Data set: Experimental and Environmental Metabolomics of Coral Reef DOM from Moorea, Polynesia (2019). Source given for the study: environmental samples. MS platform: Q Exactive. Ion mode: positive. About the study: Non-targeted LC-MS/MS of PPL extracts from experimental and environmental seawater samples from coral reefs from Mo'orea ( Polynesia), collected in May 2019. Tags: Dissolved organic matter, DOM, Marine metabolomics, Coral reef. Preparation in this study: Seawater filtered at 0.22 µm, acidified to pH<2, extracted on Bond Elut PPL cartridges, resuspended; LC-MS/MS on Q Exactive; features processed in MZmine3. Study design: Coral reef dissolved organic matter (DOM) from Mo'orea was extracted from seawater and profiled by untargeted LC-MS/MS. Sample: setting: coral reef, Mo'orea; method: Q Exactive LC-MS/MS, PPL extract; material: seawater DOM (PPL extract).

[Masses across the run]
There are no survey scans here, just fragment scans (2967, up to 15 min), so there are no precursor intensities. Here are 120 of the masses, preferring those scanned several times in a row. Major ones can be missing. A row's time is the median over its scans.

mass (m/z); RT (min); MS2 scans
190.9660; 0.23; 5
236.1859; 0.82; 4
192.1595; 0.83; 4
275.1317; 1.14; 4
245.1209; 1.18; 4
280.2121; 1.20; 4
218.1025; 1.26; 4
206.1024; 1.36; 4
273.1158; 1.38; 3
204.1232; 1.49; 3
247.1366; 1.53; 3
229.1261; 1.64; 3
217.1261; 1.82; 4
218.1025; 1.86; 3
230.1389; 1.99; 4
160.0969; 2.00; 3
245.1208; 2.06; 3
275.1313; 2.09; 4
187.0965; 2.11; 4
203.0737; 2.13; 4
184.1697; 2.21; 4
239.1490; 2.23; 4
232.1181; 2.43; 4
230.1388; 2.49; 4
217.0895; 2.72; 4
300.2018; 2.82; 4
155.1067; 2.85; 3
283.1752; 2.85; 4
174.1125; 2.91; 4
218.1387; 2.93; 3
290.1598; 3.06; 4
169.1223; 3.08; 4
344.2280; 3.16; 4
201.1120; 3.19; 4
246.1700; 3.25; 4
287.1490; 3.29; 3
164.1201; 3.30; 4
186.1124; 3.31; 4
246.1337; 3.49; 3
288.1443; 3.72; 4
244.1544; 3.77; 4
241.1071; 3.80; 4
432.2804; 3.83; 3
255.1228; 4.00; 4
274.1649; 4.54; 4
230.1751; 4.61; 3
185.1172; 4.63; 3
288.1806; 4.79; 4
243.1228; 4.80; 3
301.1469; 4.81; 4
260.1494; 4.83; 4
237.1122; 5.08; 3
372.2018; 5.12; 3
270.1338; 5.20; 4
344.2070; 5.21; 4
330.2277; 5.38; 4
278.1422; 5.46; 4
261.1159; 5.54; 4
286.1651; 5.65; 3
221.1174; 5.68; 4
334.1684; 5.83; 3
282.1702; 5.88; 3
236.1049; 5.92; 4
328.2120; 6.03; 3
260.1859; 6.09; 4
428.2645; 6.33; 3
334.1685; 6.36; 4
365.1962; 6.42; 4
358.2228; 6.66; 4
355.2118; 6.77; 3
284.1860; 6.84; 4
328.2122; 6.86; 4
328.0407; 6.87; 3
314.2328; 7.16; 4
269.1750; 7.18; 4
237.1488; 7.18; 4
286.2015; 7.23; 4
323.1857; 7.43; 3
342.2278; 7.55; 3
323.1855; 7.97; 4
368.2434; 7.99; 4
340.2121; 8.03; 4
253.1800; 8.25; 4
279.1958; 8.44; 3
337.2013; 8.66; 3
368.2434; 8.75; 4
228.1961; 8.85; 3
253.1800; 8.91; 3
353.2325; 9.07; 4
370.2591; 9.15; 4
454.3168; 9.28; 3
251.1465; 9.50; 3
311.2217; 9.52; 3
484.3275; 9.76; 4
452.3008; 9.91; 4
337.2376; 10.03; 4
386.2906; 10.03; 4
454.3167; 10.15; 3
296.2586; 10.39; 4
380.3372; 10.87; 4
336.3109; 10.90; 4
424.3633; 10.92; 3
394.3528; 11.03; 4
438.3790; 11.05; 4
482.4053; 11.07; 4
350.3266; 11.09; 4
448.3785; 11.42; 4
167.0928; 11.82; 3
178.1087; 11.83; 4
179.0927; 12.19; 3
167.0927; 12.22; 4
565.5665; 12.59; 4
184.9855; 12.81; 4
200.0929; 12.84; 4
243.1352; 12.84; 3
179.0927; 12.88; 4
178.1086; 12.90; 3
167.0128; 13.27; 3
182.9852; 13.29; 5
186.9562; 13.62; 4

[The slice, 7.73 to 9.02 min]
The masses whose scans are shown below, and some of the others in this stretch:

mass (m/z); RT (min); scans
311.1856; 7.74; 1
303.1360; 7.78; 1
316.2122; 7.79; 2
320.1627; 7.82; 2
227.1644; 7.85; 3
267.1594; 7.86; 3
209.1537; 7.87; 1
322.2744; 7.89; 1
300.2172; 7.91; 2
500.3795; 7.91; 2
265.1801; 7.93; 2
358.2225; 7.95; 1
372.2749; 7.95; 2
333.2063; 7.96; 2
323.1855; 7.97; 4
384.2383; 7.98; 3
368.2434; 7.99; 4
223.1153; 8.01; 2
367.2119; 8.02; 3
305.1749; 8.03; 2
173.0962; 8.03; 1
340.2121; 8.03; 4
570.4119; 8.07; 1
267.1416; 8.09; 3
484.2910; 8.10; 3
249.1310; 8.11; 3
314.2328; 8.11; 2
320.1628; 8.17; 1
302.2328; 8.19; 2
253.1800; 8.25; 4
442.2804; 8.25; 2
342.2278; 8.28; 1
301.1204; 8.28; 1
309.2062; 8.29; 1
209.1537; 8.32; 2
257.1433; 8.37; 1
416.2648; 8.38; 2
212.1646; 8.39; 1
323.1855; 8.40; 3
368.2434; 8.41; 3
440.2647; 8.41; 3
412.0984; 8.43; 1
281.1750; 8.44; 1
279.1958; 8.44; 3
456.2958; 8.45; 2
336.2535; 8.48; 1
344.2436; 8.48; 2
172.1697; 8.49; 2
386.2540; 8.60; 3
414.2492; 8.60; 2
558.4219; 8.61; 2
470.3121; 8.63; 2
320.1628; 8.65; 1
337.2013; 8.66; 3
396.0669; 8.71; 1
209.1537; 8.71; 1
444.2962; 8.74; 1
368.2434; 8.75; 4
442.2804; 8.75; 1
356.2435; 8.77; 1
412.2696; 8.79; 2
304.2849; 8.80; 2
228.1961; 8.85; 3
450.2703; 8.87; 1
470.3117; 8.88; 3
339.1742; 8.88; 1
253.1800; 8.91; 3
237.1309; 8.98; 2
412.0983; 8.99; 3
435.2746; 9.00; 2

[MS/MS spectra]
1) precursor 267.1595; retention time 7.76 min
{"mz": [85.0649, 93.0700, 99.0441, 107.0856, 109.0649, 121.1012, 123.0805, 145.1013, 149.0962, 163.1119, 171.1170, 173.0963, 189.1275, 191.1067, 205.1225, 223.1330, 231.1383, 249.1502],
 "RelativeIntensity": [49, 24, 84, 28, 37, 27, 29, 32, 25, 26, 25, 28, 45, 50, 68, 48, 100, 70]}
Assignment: The ion is C15H23O4+. (p = 1.00).
Fragment ions: m/z 231.1383 C15H19O2+; m/z 223.1330 C13H19O3+; m/z 205.1225 C13H17O2+; m/z 191.1067 C12H15O2+; m/z 189.1275 C13H17O+; m/z 173.0963 C12H13O+; m/z 171.1170 C13H15+; m/z 163.1119 C11H15O+; m/z 109.0649 C7H9O+; m/z 107.0856 C8H11+; m/z 99.0441 C5H7O2+; m/z 93.0700 C7H9+; m/z 85.0649 C5H9O+

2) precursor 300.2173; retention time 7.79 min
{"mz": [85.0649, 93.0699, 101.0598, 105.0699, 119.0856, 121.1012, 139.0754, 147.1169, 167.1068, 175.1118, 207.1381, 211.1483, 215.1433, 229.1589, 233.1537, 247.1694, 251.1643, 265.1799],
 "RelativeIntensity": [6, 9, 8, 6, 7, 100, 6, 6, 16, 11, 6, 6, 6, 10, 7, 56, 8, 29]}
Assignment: The ion is C16H30NO4+. (p = 1.00).
Fragment ions: m/z 265.1799 C16H25O3+; m/z 251.1643 C15H23O3+; m/z 247.1694 C16H23O2+; m/z 233.1537 C15H21O2+; m/z 229.1589 C16H21O+; m/z 215.1433 C15H19O+; m/z 211.1483 C16H19+; m/z 207.1381 C13H19O2+; m/z 167.1068 C10H15O2+; m/z 147.1169 C11H15+; m/z 139.0754 C8H11O2+; m/z 119.0856 C9H11+; m/z 105.0699 C8H9+; m/z 101.0598 C5H9O2+; m/z 93.0699 C7H9+; m/z 85.0649 C5H9O+

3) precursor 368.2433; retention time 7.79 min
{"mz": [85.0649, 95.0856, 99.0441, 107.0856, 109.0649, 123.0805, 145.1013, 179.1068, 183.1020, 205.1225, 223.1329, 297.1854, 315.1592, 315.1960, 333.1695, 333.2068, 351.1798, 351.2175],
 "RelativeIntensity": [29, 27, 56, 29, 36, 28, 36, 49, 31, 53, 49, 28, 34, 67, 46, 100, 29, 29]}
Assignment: C20H34NO5+; most likely C20H30O5 as [M+NH4]+. No structure assigned. (p = 0.94).
Fragment ions: m/z 351.2175 C20H31O5+; m/z 333.2068 C20H29O4+; m/z 315.1960 C20H27O3+; m/z 297.1854 C20H25O2+; m/z 223.1329 C13H19O3+; m/z 205.1225 C13H17O2+; m/z 183.1020 C10H15O3+; m/z 179.1068 C11H15O2+; m/z 109.0649 C7H9O+; m/z 107.0856 C8H11+; m/z 99.0441 C5H7O2+; m/z 95.0856 C7H11+; m/z 85.0649 C5H9O+

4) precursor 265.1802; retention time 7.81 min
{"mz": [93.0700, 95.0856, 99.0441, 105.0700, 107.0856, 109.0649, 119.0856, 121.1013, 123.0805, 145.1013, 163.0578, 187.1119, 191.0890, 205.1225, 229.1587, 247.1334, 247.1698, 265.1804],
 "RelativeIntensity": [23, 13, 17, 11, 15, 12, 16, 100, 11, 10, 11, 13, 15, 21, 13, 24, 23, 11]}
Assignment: The ion is C16H25O3+. (p = 1.00).
Fragment ions: m/z 265.1804 precursor; m/z 247.1698 C16H23O2+; m/z 229.1587 C16H21O+; m/z 205.1225 C13H17O2+; m/z 187.1119 C13H15O+; m/z 119.0856 C9H11+; m/z 109.0649 C7H9O+; m/z 107.0856 C8H11+; m/z 105.0700 C8H9+; m/z 99.0441 C5H7O2+; m/z 95.0856 C7H11+; m/z 93.0700 C7H9+

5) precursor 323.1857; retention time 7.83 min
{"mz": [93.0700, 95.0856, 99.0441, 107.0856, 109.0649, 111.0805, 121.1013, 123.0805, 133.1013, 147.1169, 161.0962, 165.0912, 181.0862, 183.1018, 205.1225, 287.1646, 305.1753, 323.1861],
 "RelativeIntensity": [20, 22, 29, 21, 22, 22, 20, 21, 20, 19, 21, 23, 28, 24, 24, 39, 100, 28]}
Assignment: The ion is C18H27O5+. (p = 0.98).
Fragment ions: m/z 323.1861 precursor; m/z 305.1753 C18H25O4+; m/z 287.1646 C18H23O3+; m/z 205.1225 C13H17O2+; m/z 183.1018 C10H15O3+; m/z 181.0862 C10H13O3+; m/z 165.0912 C10H13O2+; m/z 161.0962 C11H13O+; m/z 147.1169 C11H15+; m/z 111.0805 C7H11O+; m/z 109.0649 C7H9O+; m/z 107.0856 C8H11+; m/z 99.0441 C5H7O2+; m/z 95.0856 C7H11+; m/z 93.0700 C7H9+

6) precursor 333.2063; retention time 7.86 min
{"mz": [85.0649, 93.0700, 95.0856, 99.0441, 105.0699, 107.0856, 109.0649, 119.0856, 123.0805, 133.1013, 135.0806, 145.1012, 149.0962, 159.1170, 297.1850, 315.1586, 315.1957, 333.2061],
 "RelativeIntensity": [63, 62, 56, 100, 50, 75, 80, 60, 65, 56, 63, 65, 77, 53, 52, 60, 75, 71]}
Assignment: The ion is C20H29O4+. (p = 1.00).
Fragment ions: m/z 333.2061 precursor; m/z 315.1957 C20H27O3+; m/z 297.1850 C20H25O2+; m/z 159.1170 C12H15+; m/z 119.0856 C9H11+; m/z 109.0649 C7H9O+; m/z 107.0856 C8H11+; m/z 105.0699 C8H9+; m/z 99.0441 C5H7O2+; m/z 95.0856 C7H11+; m/z 93.0700 C7H9+; m/z 85.0649 C5H9O+

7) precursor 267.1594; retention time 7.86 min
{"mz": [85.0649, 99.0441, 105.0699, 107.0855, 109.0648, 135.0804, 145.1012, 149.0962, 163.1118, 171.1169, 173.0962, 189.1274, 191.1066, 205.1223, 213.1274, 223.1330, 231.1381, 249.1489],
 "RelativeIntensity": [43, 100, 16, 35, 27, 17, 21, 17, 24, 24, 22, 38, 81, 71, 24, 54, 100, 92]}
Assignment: The ion is C15H23O4+. (p = 1.00).
Fragment ions: m/z 249.1489 C15H21O3+; m/z 231.1381 C15H19O2+; m/z 223.1330 C13H19O3+; m/z 213.1274 C15H17O+; m/z 205.1223 C13H17O2+; m/z 191.1066 C12H15O2+; m/z 189.1274 C13H17O+; m/z 173.0962 C12H13O+; m/z 171.1169 C13H15+; m/z 163.1118 C11H15O+; m/z 109.0648 C7H9O+; m/z 107.0855 C8H11+; m/z 105.0699 C8H9+; m/z 99.0441 C5H7O2+; m/z 85.0649 C5H9O+

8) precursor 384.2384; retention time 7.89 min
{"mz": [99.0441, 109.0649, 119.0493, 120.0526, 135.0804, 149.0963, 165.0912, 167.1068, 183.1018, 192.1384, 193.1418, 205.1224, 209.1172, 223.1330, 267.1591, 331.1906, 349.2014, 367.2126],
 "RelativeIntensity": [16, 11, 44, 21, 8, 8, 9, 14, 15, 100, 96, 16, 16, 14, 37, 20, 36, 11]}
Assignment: The ion is C20H34NO6+. (p = 0.98).
Fragment ions: m/z 367.2126 C20H31O6+; m/z 349.2014 C20H29O5+; m/z 331.1906 C20H27O4+; m/z 267.1591 C15H23O4+; m/z 223.1330 C13H19O3+; m/z 209.1172 C12H17O3+; m/z 205.1224 C13H17O2+; m/z 192.1384 C12H18NO+; m/z 183.1018 C10H15O3+; m/z 167.1068 C10H15O2+; m/z 165.0912 C10H13O2+; m/z 119.0493 C8H7O+; m/z 109.0649 C7H9O+; m/z 99.0441 C5H7O2+

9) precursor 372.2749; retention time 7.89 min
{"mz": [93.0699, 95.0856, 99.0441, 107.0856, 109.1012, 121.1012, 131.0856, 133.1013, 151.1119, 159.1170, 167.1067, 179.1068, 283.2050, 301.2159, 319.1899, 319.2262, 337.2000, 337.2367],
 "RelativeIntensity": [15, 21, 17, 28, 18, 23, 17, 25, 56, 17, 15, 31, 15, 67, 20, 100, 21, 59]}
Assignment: C20H38NO5+; most likely C20H34O5 as [M+NH4]+. No structure assigned. (p = 0.99).
Fragment ions: m/z 337.2367 C20H33O4+; m/z 319.2262 C20H31O3+; m/z 301.2159 C20H29O2+; m/z 283.2050 C20H27O+; m/z 179.1068 C11H15O2+; m/z 167.1067 C10H15O2+; m/z 159.1170 C12H15+; m/z 151.1119 C10H15O+; m/z 131.0856 C10H11+; m/z 109.1012 C8H13+; m/z 107.0856 C8H11+; m/z 99.0441 C5H7O2+; m/z 95.0856 C7H11+; m/z 93.0699 C7H9+

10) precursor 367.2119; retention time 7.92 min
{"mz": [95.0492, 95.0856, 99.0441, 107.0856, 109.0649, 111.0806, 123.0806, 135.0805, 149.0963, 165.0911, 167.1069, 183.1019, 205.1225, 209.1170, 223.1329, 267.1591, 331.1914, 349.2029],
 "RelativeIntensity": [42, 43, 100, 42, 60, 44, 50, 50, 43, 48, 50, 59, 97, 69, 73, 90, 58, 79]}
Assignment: The ion is C20H31O6+. (p = 0.99).
Fragment ions: m/z 331.1914 C20H27O4+; m/z 267.1591 C15H23O4+; m/z 223.1329 C13H19O3+; m/z 209.1170 C12H17O3+; m/z 205.1225 C13H17O2+; m/z 183.1019 C10H15O3+; m/z 167.1069 C10H15O2+; m/z 165.0911 C10H13O2+; m/z 111.0806 C7H11O+; m/z 109.0649 C7H9O+; m/z 107.0856 C8H11+; m/z 99.0441 C5H7O2+; m/z 95.0856 C7H11+; m/z 95.0492 C6H7O+

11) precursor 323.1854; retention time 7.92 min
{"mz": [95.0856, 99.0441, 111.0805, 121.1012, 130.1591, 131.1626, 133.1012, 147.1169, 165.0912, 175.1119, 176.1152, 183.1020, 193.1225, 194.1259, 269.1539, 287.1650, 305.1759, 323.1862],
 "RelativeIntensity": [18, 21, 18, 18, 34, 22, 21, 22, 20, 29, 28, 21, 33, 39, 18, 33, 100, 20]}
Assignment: The ion is C18H27O5+. (p = 1.00).
Fragment ions: m/z 323.1862 precursor; m/z 305.1759 C18H25O4+; m/z 287.1650 C18H23O3+; m/z 269.1539 C18H21O2+; m/z 193.1225 C12H17O2+; m/z 183.1020 C10H15O3+; m/z 175.1119 C12H15O+; m/z 165.0912 C10H13O2+; m/z 147.1169 C11H15+; m/z 111.0805 C7H11O+; m/z 99.0441 C5H7O2+; m/z 95.0856 C7H11+

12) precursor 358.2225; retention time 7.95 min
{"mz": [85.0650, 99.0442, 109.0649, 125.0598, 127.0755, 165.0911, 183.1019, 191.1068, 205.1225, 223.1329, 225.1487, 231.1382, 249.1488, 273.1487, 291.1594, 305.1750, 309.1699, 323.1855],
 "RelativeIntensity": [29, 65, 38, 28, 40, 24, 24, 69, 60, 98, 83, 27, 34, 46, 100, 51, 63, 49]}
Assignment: C18H32NO6+; most likely C18H28O6 as [M+NH4]+. No structure assigned. (p = 0.97).
Fragment ions: m/z 323.1855 C18H27O5+; m/z 309.1699 C17H25O5+; m/z 305.1750 C18H25O4+; m/z 291.1594 C17H23O4+; m/z 273.1487 C17H21O3+; m/z 249.1488 C15H21O3+; m/z 231.1382 C15H19O2+; m/z 225.1487 C13H21O3+; m/z 223.1329 C13H19O3+; m/z 191.1068 C12H15O2+; m/z 183.1019 C10H15O3+; m/z 165.0911 C10H13O2+; m/z 127.0755 C7H11O2+; m/z 125.0598 C7H9O2+; m/z 109.0649 C7H9O+; m/z 99.0442 C5H7O2+; m/z 85.0650 C5H9O+

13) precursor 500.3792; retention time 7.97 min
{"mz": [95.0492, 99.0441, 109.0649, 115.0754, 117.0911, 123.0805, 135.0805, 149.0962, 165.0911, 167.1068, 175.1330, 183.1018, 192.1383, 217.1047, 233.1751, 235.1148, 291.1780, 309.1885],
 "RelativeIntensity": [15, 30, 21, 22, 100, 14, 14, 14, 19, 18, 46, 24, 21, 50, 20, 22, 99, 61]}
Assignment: The ion is C24H54NO9+. (p = 0.99). Likely class: Organooxygen compounds.
Fragment ions: m/z 233.1751 C12H25O4+; m/z 192.1383 C12H18NO+; m/z 183.1018 C10H15O3+; m/z 175.1330 C9H19O3+; m/z 167.1068 C10H15O2+; m/z 165.0911 C10H13O2+; m/z 117.0911 C6H13O2+; m/z 115.0754 C6H11O2+; m/z 109.0649 C7H9O+; m/z 99.0441 C5H7O2+; m/z 95.0492 C6H7O+

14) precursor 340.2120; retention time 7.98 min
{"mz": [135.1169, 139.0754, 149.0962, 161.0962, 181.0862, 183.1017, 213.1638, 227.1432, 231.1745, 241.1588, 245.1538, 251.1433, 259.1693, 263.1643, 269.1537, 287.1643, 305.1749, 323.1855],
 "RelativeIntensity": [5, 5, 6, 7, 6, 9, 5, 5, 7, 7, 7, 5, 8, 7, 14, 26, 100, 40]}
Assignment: C18H30NO5+; most likely C18H26O5 as [M+NH4]+. No structure assigned. (p = 0.94).
Fragment ions: m/z 323.1855 C18H27O5+; m/z 305.1749 C18H25O4+; m/z 287.1643 C18H23O3+; m/z 269.1537 C18H21O2+; m/z 263.1643 C16H23O3+; m/z 259.1693 C17H23O2+; m/z 251.1433 C18H19O+; m/z 245.1538 C16H21O2+; m/z 241.1588 C17H21O+; m/z 231.1745 C16H23O+; m/z 227.1432 C16H19O+; m/z 213.1638 C16H21+; m/z 183.1017 C10H15O3+; m/z 181.0862 C10H13O3+; m/z 161.0962 C11H13O+; m/z 139.0754 C8H11O2+; m/z 135.1169 C10H15+

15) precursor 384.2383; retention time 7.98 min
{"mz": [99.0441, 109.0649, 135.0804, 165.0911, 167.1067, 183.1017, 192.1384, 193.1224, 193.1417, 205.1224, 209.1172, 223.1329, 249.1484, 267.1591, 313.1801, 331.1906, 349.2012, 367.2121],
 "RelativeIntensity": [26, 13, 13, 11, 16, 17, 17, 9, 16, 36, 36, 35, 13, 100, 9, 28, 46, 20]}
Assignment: C20H34NO6+; most likely C20H30O6 as [M+NH4]+. No structure assigned. (p = 0.96).
Fragment ions: m/z 367.2121 C20H31O6+; m/z 349.2012 C20H29O5+; m/z 331.1906 C20H27O4+; m/z 313.1801 C20H25O3+; m/z 267.1591 C15H23O4+; m/z 249.1484 C15H21O3+; m/z 223.1329 C13H19O3+; m/z 209.1172 C12H17O3+; m/z 205.1224 C13H17O2+; m/z 193.1224 C12H17O2+; m/z 192.1384 C12H18NO+; m/z 183.1017 C10H15O3+; m/z 167.1067 C10H15O2+; m/z 165.0911 C10H13O2+; m/z 109.0649 C7H9O+; m/z 99.0441 C5H7O2+

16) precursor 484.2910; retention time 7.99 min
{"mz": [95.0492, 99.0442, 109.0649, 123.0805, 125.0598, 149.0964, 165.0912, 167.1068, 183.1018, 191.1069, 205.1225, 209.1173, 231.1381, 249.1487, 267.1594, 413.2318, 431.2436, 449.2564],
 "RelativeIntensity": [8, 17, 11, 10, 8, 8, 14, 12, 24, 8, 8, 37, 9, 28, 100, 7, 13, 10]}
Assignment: C25H42NO8+; most likely C25H38O8 as [M+NH4]+. No structure assigned. (p = 0.96).
Fragment ions: m/z 431.2436 C25H35O6+; m/z 413.2318 C25H33O5+; m/z 267.1594 C15H23O4+; m/z 249.1487 C15H21O3+; m/z 231.1381 C15H19O2+; m/z 209.1173 C12H17O3+; m/z 205.1225 C13H17O2+; m/z 191.1069 C12H15O2+; m/z 183.1018 C10H15O3+; m/z 167.1068 C10H15O2+; m/z 165.0912 C10H13O2+; m/z 125.0598 C7H9O2+; m/z 109.0649 C7H9O+; m/z 99.0442 C5H7O2+; m/z 95.0492 C6H7O+

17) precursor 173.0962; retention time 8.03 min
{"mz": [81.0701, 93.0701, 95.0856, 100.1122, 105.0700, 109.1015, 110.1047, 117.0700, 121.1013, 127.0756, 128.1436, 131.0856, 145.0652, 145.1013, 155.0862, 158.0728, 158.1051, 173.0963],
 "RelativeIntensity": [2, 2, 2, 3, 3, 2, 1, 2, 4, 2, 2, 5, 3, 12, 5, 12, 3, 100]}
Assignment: The ion is C12H13O+. (p = 0.99).
Fragment ions: m/z 173.0963 precursor; m/z 158.0728 C11H10O+•; m/z 155.0862 C12H11+; m/z 145.0652 C10H9O+; m/z 131.0856 C10H11+; m/z 117.0700 C9H9+; m/z 105.0700 C8H9+; m/z 93.0701 C7H9+; m/z 81.0701 C6H9+

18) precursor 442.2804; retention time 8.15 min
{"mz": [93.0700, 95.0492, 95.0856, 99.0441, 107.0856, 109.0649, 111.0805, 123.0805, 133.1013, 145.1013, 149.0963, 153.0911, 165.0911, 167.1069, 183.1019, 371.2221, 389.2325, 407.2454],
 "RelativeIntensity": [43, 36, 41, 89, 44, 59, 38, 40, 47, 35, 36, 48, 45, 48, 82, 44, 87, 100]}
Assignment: C23H40NO7+; most likely C23H36O7 as [M+NH4]+. No structure assigned. (p = 0.95).
Fragment ions: m/z 389.2325 C23H33O5+; m/z 371.2221 C23H31O4+; m/z 183.1019 C10H15O3+; m/z 167.1069 C10H15O2+; m/z 165.0911 C10H13O2+; m/z 153.0911 C9H13O2+; m/z 111.0805 C7H11O+; m/z 109.0649 C7H9O+; m/z 107.0856 C8H11+; m/z 99.0441 C5H7O2+; m/z 95.0856 C7H11+; m/z 95.0492 C6H7O+; m/z 93.0700 C7H9+

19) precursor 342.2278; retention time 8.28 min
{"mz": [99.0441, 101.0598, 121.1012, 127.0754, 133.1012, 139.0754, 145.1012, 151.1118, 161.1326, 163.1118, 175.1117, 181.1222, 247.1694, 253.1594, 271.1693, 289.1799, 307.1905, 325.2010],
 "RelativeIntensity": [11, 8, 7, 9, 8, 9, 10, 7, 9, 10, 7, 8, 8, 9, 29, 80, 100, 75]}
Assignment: Level 3: related to the [M+NH4]+ ion of Isolactarorufin, CC1(C)CC2C(C1)C(C)(O)C13CC1(COC3=O)C2O, with +C3H6O (+58.0419 Da). So [M+NH4]+ of C18H28O5. Treat the relationship as a lead only.
Fragment ions: m/z 325.2010 C18H29O5+; m/z 307.1905 C18H27O4+; m/z 289.1799 C18H25O3+; m/z 271.1693 C18H23O2+; m/z 247.1694 C16H23O2+; m/z 175.1117 C12H15O+; m/z 163.1118 C11H15O+; m/z 161.1326 C12H17+; m/z 151.1118 C10H15O+; m/z 101.0598 C5H9O2+

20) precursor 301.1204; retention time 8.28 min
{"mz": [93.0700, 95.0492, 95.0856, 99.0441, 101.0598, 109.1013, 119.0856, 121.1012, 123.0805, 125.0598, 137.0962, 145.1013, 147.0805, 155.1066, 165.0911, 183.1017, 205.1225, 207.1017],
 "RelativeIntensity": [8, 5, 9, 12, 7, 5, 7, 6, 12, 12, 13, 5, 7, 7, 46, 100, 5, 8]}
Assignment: Small ions: 165.0911 C10H13O2+, 155.1066 C9H15O2+, 137.0962 C9H13O+, 125.0598 C7H9O2+, 119.0856 C9H11+, 101.0598 C5H9O2+, 99.0441 C5H7O2+, 95.0856 C7H11+, 95.0492 C6H7O+, 93.0700 C7H9+. Candidate ion formulas, none certain: C14H22O5P+, score 0.37; C15H22ClO4+, score 0.09. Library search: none.

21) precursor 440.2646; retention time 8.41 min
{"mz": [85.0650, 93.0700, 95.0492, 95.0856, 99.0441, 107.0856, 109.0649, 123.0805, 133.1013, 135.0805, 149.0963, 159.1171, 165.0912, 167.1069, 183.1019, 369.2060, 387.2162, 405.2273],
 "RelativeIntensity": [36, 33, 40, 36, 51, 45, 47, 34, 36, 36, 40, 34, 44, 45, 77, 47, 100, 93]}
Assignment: C23H38NO7+; most likely C23H34O7 as [M+NH4]+. No structure assigned. (p = 0.97).
Fragment ions: m/z 405.2273 C23H33O6+; m/z 387.2162 C23H31O5+; m/z 369.2060 C23H29O4+; m/z 183.1019 C10H15O3+; m/z 167.1069 C10H15O2+; m/z 165.0912 C10H13O2+; m/z 159.1171 C12H15+; m/z 109.0649 C7H9O+; m/z 107.0856 C8H11+; m/z 99.0441 C5H7O2+; m/z 95.0856 C7H11+; m/z 95.0492 C6H7O+; m/z 93.0700 C7H9+; m/z 85.0650 C5H9O+

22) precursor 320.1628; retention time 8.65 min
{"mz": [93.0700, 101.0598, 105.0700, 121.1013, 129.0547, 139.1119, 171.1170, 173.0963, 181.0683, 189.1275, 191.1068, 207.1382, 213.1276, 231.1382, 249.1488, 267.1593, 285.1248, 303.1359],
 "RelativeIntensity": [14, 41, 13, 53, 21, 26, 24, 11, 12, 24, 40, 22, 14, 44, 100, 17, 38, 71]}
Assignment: The ion is C15H27ClNO4+. (p = 0.91).
Fragment ions: m/z 303.1359 C15H24ClO4+; m/z 285.1248 C15H22ClO3+; m/z 207.1382 C13H19O2+; m/z 191.1068 C12H15O2+; m/z 189.1275 C13H17O+; m/z 173.0963 C12H13O+; m/z 171.1170 C13H15+; m/z 139.1119 C9H15O+; m/z 129.0547 C6H9O3+; m/z 105.0700 C8H9+; m/z 101.0598 C5H9O2+; m/z 93.0700 C7H9+

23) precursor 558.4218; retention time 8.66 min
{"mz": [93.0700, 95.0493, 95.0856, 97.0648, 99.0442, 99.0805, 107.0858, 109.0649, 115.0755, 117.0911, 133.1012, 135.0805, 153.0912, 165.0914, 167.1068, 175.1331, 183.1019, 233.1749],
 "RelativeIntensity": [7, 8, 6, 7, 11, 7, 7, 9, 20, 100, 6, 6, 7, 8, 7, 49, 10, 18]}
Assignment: [M+NH4]+ of C27H56O10, probably PPG (9), CC(O)COC(C)COC(C)COC(C)COC(C)COC(C)COC(C)COC(C)COC(C)CO. (p = 0.80).
Fragment ions: m/z 233.1749 C12H25O4+; m/z 183.1019 C10H15O3+; m/z 175.1331 C9H19O3+; m/z 167.1068 C10H15O2+; m/z 165.0914 C10H13O2+; m/z 153.0912 C9H13O2+; m/z 117.0911 C6H13O2+; m/z 115.0755 C6H11O2+; m/z 109.0649 C7H9O+; m/z 107.0858 C8H11+; m/z 99.0805 C6H11O+; m/z 99.0442 C5H7O2+; m/z 97.0648 C6H9O+; m/z 95.0856 C7H11+; m/z 95.0493 C6H7O+; m/z 93.0700 C7H9+
Candidates for C27H56O10 [M+NH4]+, with the chance of each: PPG (9), CC(O)COC(C)COC(C)COC(C)COC(C)COC(C)COC(C)COC(C)COC(C)CO, p=80%; something else, p=20%

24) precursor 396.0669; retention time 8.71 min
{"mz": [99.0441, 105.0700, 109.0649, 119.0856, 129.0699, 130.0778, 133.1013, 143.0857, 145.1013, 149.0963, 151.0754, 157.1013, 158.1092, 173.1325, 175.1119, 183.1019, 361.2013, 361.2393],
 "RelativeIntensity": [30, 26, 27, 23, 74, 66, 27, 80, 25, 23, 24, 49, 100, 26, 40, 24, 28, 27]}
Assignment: Small ions: 173.1325 C13H17+, 157.1013 C12H13+, 151.0754 C9H11O2+, 143.0857 C11H11+, 129.0699 C10H9+, 119.0856 C9H11+, 109.0649 C7H9O+, 105.0700 C8H9+, 99.0441 C5H7O2+. Candidate ion formulas, none certain: C11H20NNaO11P+, score 0.12; C18H19ClNO5S+, score 0.10. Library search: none.

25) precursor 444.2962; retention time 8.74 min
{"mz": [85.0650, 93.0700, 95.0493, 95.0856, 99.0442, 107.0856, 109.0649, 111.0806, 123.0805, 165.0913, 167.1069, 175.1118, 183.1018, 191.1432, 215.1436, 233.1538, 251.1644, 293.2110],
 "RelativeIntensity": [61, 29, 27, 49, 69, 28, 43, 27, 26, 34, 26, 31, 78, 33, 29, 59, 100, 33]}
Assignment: C23H42NO7+; most likely C23H38O7 as [M+NH4]+. No structure assigned. (p = 0.86).
Fragment ions: m/z 293.2110 C18H29O3+; m/z 251.1644 C15H23O3+; m/z 233.1538 C15H21O2+; m/z 215.1436 C15H19O+; m/z 191.1432 C13H19O+; m/z 183.1018 C10H15O3+; m/z 175.1118 C12H15O+; m/z 167.1069 C10H15O2+; m/z 165.0913 C10H13O2+; m/z 111.0806 C7H11O+; m/z 109.0649 C7H9O+; m/z 107.0856 C8H11+; m/z 99.0442 C5H7O2+; m/z 95.0856 C7H11+; m/z 95.0493 C6H7O+; m/z 93.0700 C7H9+; m/z 85.0650 C5H9O+

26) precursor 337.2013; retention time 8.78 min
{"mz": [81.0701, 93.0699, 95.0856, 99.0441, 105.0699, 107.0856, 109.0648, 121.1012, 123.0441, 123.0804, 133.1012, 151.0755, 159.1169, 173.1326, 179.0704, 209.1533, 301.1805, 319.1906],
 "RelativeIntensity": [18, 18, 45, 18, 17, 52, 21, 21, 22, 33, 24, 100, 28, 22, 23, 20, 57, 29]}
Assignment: The ion is C19H29O5+. This scan alone may not settle the call. (p = 0.98).
Fragment ions: m/z 319.1906 C19H27O4+; m/z 301.1805 C19H25O3+; m/z 209.1533 C13H21O2+; m/z 179.0704 C10H11O3+; m/z 173.1326 C13H17+; m/z 159.1169 C12H15+; m/z 151.0755 C9H11O2+; m/z 123.0441 C7H7O2+; m/z 109.0648 C7H9O+; m/z 107.0856 C8H11+; m/z 105.0699 C8H9+; m/z 99.0441 C5H7O2+; m/z 95.0856 C7H11+; m/z 93.0699 C7H9+; m/z 81.0701 C6H9+

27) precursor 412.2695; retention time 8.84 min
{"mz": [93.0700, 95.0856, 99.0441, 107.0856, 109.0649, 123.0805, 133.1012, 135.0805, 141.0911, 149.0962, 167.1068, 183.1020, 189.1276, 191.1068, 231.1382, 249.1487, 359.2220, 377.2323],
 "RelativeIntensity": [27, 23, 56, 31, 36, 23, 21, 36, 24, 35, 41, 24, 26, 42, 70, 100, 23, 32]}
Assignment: C22H38NO6+; most likely C22H34O6 as [M+NH4]+. No structure assigned. (p = 0.89).
Fragment ions: m/z 377.2323 C22H33O5+; m/z 359.2220 C22H31O4+; m/z 249.1487 C15H21O3+; m/z 191.1068 C12H15O2+; m/z 189.1276 C13H17O+; m/z 183.1020 C10H15O3+; m/z 167.1068 C10H15O2+; m/z 141.0911 C8H13O2+; m/z 109.0649 C7H9O+; m/z 107.0856 C8H11+; m/z 99.0441 C5H7O2+; m/z 95.0856 C7H11+; m/z 93.0700 C7H9+

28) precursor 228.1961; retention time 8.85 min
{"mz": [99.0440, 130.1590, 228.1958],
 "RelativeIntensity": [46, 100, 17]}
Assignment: C13H26NO2+; most likely C13H25NO2 as [M+H]+. No structure assigned. (p = 0.90).
Fragment ions: m/z 228.1958 precursor; m/z 130.1590 C8H20N+; m/z 99.0440 C5H7O2+
Candidates for C13H25NO2 [M+H]+, with the chance of each: N-octyl-4-oxopentanamide, CCCCCCCCNC(=O)CCC(C)=O, p=35%; something else, p=65%

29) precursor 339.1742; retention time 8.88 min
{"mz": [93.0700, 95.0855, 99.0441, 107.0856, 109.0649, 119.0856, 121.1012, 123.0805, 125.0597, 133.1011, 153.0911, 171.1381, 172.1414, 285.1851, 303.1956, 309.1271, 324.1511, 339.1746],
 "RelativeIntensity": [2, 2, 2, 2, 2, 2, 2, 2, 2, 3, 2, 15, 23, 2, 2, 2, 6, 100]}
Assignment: Small ions: 171.1381 C10H19O2+, 153.0911 C9H13O2+, 125.0597 C7H9O2+, 119.0856 C9H11+, 109.0649 C7H9O+, 107.0856 C8H11+, 99.0441 C5H7O2+, 95.0855 C7H11+, 93.0700 C7H9+. Formula: undetermined. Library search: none.

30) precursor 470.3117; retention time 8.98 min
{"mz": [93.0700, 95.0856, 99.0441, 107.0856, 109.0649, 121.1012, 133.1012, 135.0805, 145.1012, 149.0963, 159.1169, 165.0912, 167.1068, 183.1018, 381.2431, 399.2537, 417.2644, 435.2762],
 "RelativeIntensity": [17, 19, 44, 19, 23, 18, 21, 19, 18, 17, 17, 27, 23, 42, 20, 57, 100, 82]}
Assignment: C25H44NO7+; most likely C25H40O7 as [M+NH4]+. No structure assigned. (p = 0.90).
Fragment ions: m/z 417.2644 C25H37O5+; m/z 399.2537 C25H35O4+; m/z 381.2431 C25H33O3+; m/z 183.1018 C10H15O3+; m/z 167.1068 C10H15O2+; m/z 165.0912 C10H13O2+; m/z 159.1169 C12H15+; m/z 109.0649 C7H9O+; m/z 107.0856 C8H11+; m/z 99.0441 C5H7O2+; m/z 95.0856 C7H11+; m/z 93.0700 C7H9+

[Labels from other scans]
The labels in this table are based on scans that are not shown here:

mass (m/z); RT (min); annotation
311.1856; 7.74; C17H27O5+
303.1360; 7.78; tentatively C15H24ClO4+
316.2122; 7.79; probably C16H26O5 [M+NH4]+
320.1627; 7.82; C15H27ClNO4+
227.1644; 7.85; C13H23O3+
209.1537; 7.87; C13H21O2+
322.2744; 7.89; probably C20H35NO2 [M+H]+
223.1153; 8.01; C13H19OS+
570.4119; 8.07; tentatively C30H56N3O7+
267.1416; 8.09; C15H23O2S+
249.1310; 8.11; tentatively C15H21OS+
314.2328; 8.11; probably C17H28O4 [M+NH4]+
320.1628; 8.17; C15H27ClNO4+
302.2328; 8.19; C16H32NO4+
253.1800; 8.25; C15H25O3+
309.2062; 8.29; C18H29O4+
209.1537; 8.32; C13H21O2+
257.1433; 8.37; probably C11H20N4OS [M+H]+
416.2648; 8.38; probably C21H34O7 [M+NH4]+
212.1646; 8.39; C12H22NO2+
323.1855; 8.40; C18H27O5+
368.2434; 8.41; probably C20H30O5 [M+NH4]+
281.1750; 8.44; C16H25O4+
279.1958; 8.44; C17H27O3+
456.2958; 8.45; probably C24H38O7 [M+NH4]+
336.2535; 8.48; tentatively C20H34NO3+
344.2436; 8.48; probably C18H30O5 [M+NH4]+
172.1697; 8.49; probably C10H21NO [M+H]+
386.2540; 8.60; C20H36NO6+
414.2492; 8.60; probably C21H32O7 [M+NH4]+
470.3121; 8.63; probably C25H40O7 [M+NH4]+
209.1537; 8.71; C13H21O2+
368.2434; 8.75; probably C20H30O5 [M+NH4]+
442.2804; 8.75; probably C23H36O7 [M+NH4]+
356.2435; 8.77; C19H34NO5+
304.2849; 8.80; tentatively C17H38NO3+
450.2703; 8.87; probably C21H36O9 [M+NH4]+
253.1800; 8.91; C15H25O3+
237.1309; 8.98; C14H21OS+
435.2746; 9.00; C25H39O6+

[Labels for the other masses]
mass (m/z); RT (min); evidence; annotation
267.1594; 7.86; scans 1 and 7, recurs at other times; C15H23O4+ (perhaps background, or a peak's tail)
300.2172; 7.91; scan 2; C16H30NO4+
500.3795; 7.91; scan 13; C24H54NO9+
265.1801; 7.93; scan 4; C16H25O3+
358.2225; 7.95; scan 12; probably C18H28O6 [M+NH4]+
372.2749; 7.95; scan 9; probably C20H34O5 [M+NH4]+
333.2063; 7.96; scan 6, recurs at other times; C20H29O4+ (perhaps background, or a peak's tail)
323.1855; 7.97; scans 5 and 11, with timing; probably [M+H]+ of the molecule that gives 340.2121 (C18H26O5)
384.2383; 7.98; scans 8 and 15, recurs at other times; probably C20H30O6 [M+NH4]+ (perhaps background, or a peak's tail)
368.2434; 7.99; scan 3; probably C20H30O5 [M+NH4]+
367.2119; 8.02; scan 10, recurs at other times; C20H31O6+ (perhaps background, or a peak's tail)
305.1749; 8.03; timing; probably [M+H-H2O]+ of the molecule that gives 340.2121 (C18H26O5)
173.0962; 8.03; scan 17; C12H13O+
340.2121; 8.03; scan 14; probably C18H26O5 [M+NH4]+
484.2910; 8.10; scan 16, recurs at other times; probably C25H38O8 [M+NH4]+ (perhaps background, or a peak's tail)
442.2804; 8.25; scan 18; probably C23H36O7 [M+NH4]+
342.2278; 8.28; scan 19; probably C18H28O5 [M+NH4]+
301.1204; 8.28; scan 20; unknown
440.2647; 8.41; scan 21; probably C23H34O7 [M+NH4]+
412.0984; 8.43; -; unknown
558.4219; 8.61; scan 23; likely PPG (9), C27H56O10 [M+NH4]+, usually a lab contaminant
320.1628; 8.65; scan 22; C15H27ClNO4+
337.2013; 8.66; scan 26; probably C19H29O5+
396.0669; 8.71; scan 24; unknown
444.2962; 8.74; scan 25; probably C23H38O7 [M+NH4]+
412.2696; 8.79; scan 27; probably C22H34O6 [M+NH4]+
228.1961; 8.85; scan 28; probably C13H25NO2 [M+H]+
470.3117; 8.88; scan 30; probably C25H40O7 [M+NH4]+
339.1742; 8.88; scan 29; unknown
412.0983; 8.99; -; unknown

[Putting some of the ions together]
- At 8.03 min, 3 masses probably come from one molecule, C18H26O5: 340.2121 [M+NH4]+, 323.1855 [M+H]+ and 305.1749 [M+H-H2O]+.